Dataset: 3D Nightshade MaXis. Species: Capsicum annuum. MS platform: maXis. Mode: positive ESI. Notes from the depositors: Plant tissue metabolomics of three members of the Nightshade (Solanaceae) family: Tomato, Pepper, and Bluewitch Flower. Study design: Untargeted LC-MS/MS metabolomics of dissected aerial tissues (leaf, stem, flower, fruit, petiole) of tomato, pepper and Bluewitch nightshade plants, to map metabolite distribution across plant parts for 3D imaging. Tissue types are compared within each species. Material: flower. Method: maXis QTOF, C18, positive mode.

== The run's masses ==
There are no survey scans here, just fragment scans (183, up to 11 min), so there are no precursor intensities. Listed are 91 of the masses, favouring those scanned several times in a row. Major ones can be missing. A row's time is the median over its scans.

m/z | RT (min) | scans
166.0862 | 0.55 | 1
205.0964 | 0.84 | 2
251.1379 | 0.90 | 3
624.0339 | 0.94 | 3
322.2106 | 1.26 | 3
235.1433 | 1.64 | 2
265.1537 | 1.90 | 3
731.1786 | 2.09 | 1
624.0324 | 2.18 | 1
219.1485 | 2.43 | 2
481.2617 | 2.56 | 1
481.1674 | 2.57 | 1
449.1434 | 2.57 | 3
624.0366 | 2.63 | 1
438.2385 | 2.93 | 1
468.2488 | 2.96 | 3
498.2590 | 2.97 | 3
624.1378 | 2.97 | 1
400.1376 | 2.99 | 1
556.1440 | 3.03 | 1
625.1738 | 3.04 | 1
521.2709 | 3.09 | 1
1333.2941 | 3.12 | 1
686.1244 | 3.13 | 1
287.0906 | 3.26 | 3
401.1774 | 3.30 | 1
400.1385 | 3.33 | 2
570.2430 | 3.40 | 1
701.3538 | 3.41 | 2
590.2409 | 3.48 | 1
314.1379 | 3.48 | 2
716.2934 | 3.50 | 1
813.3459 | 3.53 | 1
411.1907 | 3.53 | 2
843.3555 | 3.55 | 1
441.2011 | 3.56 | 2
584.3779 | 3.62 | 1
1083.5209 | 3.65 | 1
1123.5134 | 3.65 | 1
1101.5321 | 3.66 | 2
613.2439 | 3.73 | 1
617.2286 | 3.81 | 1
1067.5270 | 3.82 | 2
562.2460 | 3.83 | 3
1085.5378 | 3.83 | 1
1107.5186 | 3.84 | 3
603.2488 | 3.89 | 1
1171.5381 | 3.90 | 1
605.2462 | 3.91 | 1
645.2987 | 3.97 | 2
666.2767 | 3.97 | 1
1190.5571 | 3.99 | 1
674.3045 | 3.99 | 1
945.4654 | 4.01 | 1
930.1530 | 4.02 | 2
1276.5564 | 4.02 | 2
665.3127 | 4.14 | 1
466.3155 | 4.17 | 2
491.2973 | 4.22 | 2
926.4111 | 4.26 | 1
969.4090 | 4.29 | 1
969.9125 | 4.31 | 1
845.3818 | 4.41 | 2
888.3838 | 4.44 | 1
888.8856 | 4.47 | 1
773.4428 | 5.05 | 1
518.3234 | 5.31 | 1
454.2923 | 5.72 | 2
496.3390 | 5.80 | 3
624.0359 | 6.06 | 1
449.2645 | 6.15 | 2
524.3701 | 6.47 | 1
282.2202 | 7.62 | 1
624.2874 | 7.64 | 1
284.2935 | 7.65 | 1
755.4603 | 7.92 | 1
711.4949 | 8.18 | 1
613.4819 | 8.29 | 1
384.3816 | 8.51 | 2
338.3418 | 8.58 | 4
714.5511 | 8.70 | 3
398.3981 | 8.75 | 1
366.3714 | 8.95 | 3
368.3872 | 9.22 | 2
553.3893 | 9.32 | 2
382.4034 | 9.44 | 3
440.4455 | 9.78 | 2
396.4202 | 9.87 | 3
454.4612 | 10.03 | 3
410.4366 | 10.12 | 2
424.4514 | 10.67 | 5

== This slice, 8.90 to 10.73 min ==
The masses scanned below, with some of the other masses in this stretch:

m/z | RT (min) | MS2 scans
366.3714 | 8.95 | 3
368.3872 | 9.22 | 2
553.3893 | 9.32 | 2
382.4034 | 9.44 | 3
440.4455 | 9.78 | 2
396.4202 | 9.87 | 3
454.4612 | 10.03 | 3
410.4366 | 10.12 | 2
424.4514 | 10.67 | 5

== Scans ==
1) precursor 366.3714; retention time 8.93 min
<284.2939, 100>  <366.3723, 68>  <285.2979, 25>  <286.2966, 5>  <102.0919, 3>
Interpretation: Ion formula C24H48NO+; adduct and structure open. A better scan would help confirm this.

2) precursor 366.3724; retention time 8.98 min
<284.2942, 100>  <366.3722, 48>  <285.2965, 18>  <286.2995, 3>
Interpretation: Ion formula C24H48NO+; adduct and structure open.

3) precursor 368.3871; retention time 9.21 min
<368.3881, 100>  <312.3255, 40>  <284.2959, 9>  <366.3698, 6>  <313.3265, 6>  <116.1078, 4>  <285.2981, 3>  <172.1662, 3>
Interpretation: Likely formula C24H49NO ([M+H]+, ion C24H50NO+).

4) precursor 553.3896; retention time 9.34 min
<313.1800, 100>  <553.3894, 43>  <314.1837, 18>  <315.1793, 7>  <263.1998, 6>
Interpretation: Likely formula C30H58O5S ([M+Na]+, ion C30H58NaO5S+).

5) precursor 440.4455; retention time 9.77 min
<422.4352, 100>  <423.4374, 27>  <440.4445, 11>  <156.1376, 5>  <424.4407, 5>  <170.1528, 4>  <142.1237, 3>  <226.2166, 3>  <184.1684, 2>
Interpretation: Tentative formulas, best first: C28H58NO2+ 0.94. Top candidate: [M+H]+ of C28H57NO2.

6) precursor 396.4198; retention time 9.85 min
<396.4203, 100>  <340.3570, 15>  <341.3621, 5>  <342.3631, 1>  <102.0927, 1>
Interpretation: Tentatively N-(2-methylpropyl)docosanamide, CCCCCCCCCCCCCCCCCCCCCC(=O)NCC(C)C or a related isomer (C26H53NO, [M+H]+). A better scan would help confirm this. Estimated probability 0.51.
Assigned peaks: 340.3570: C22H46NO+ (loss of C4H8); 396.4203: precursor
Candidates for C26H53NO [M+H]+, with the chance of each: N-(2-methylpropyl)docosanamide, CCCCCCCCCCCCCCCCCCCCCC(=O)NCC(C)C: 0.34; N-butyldocosanamide, CCCCCCCCCCCCCCCCCCCCCC(=O)NCCCC: 0.12; none of these: 0.54

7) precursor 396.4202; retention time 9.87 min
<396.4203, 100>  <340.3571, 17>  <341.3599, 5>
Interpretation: Likely formula C26H53NO ([M+H]+, ion C26H54NO+). Estimated probability 0.93.
Assigned peaks: 340.3571: C22H46NO+ (loss of C4H8); 396.4203: precursor
Candidates for C26H53NO [M+H]+, with the chance of each: N-(2-methylpropyl)docosanamide, CCCCCCCCCCCCCCCCCCCCCC(=O)NCC(C)C: 0.42; N-butyldocosanamide, CCCCCCCCCCCCCCCCCCCCCC(=O)NCCCC: 0.15; none of these: 0.43

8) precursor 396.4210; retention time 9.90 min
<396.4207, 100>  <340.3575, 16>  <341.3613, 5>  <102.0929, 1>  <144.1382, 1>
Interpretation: Likely formula C26H53NO ([M+H]+, ion C26H54NO+). Estimated probability 0.93.
Assigned peaks: 340.3575: C22H46NO+ (loss of C4H8); 396.4207: precursor
Candidates for C26H53NO [M+H]+, with the chance of each: N-(2-methylpropyl)docosanamide, CCCCCCCCCCCCCCCCCCCCCC(=O)NCC(C)C: 0.42; N-butyldocosanamide, CCCCCCCCCCCCCCCCCCCCCC(=O)NCCCC: 0.15; none of these: 0.43

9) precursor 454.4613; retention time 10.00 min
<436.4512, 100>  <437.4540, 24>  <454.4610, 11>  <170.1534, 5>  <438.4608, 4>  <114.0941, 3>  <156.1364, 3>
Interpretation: Likely formula C29H59NO2 ([M+H]+, ion C29H60NO2+). Estimated probability 0.97. Class: Fatty Acyls.
Assigned peaks: 170.1534: C10H20NO+; 436.4512: C29H58NO+ (loss of H2O); 454.4610: precursor
Candidates for C29H59NO2 [M+H]+, with the chance of each: CCCCCCCCCCCCCCCCCCCCCC(O)CC(=O)NCCCCC (in silico): 0.13; CCCCCNC(=O)CCCCCCCCCCCCCCCCCCCCCCCO (in silico): 0.08; none of these: 0.79

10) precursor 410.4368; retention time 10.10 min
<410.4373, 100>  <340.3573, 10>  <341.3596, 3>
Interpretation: Likely formula C27H55NO ([M+H]+, ion C27H56NO+). Estimated probability 0.89.
Assigned peaks: 340.3573: C22H46NO+ (loss of C5H10); 410.4373: precursor
Candidates for C27H55NO [M+H]+, with the chance of each: N-[(2R)-2-methylbutyl]docosanamide, CCCCCCCCCCCCCCCCCCCCCC(=O)NCC(C)CC: 0.14; N-pentyldocosanamide, CCCCCCCCCCCCCCCCCCCCCC(=O)NCCCCC: 0.08; CCCCCCCCCCCCCCCCCCCCCC(=O)NCCC(C)C (in silico): 0.04; none of these: 0.74

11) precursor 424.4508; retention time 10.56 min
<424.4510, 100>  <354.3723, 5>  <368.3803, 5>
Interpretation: Ion formula probably C28H58NO+. A better scan would help confirm this.

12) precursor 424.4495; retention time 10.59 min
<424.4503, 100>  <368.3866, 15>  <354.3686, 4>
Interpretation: Ion formula probably C28H58NO+. A better scan would help confirm this.

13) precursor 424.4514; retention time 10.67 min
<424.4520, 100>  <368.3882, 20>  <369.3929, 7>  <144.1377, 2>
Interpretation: Ion formula C28H58NO+; adduct and structure open.

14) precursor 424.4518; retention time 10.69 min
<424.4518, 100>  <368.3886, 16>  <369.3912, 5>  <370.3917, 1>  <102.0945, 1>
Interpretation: Likely formula C28H57NO ([M+H]+, ion C28H58NO+). Estimated probability 0.74.
Assigned peaks: 368.3886: C24H50NO+ (loss of C4H8); 424.4518: precursor
Candidates for C28H57NO [M+H]+, with the chance of each: CCCCCCCCCCCCCCCCCCCCCCCC(=O)NCC(C)C (in silico): 0.13; none of these: 0.87

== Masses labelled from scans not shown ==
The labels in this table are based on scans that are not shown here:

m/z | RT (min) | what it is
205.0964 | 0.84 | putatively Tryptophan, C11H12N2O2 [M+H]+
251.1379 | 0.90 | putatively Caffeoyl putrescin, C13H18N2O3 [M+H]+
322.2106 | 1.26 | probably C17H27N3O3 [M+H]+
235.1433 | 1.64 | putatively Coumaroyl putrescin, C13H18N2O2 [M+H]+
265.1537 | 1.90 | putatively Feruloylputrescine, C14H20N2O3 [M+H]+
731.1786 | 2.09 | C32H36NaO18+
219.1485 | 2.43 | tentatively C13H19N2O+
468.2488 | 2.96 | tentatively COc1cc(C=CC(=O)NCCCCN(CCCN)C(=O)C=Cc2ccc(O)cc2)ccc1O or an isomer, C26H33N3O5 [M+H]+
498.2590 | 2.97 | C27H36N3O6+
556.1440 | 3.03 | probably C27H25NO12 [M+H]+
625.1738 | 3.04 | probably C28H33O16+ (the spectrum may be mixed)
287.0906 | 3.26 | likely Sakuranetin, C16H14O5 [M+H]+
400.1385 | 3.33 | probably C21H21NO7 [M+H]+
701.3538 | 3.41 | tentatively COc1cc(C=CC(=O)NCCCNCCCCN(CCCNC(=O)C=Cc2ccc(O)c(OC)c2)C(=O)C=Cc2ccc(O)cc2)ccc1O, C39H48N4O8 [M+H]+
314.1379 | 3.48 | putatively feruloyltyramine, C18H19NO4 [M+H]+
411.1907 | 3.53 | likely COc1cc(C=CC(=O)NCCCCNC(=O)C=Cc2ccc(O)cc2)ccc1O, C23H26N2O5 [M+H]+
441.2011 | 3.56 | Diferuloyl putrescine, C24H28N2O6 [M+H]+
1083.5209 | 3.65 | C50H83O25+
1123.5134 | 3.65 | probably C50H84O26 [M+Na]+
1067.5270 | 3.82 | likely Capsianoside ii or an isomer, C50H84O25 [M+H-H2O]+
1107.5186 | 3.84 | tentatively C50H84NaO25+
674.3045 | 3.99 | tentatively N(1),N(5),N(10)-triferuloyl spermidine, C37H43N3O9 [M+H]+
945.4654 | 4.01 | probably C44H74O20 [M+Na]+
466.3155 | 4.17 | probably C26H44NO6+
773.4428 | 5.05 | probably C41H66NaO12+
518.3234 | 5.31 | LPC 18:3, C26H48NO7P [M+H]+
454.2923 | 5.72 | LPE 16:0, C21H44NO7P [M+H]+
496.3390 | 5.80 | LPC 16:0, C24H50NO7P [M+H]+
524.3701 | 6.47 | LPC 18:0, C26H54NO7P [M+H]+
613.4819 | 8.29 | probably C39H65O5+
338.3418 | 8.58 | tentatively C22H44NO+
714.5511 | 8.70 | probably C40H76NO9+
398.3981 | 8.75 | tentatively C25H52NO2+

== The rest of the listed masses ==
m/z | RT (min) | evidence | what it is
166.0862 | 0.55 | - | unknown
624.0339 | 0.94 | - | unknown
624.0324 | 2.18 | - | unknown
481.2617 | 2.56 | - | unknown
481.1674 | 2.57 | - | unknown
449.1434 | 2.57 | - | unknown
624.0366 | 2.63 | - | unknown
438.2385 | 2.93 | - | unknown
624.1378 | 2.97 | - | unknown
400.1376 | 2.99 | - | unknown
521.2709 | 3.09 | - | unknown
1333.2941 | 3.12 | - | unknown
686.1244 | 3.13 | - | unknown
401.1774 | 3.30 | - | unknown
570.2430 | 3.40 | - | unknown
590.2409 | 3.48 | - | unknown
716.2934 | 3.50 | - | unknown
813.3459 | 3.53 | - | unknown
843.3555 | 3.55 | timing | probably [2M+Na]+ of the molecule that gives 411.1907 (C23H26N2O5)
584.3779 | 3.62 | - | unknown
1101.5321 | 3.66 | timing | probably [M+H]+ of the molecule that gives 1123.5134 (C50H84O26)
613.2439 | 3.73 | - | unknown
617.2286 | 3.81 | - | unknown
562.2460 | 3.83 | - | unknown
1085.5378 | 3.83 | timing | probably [M+H]+ of the molecule that gives 1067.5270 (likely Capsianoside ii or an isomer)
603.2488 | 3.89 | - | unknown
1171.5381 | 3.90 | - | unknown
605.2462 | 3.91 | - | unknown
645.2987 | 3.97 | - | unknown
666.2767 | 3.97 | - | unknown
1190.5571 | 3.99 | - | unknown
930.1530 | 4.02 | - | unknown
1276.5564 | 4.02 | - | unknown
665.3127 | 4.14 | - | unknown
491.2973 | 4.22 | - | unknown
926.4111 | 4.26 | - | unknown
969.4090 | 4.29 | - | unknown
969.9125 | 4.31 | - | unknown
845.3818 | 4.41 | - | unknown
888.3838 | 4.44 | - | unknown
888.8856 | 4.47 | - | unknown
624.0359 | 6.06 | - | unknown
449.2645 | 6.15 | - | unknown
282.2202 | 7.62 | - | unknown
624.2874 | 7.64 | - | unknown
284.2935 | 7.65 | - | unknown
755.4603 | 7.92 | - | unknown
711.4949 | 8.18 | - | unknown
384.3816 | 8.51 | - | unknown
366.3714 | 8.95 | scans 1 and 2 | probably C24H48NO+
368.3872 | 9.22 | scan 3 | probably C24H49NO [M+H]+
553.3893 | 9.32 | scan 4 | probably C30H58O5S [M+Na]+
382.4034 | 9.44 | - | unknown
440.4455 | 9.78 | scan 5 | unknown
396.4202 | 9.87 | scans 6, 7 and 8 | tentatively N-(2-methylpropyl)docosanamide or an isomer, C26H53NO [M+H]+
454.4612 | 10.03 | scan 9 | probably C29H59NO2 [M+H]+
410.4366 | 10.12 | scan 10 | probably C27H55NO [M+H]+
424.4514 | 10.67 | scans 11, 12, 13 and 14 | probably C28H57NO [M+H]+

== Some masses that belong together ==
- At 3.53 min, 2 masses probably come from one molecule, likely COc1cc(C=CC(=O)NCCCCNC(=O)C=Cc2ccc(O)cc2)ccc1O (C23H26N2O5): 411.1907 [M+H]+ and 843.3555 [2M+Na]+.
- At 3.65 min, 2 masses probably come from one molecule, C50H84O26: 1123.5134 [M+Na]+ and 1101.5321 [M+H]+.
- At 3.82 min, 2 masses probably come from one molecule, likely Capsianoside ii or an isomer (C50H84O25): 1067.5270 [M+H-H2O]+ and 1085.5378 [M+H]+.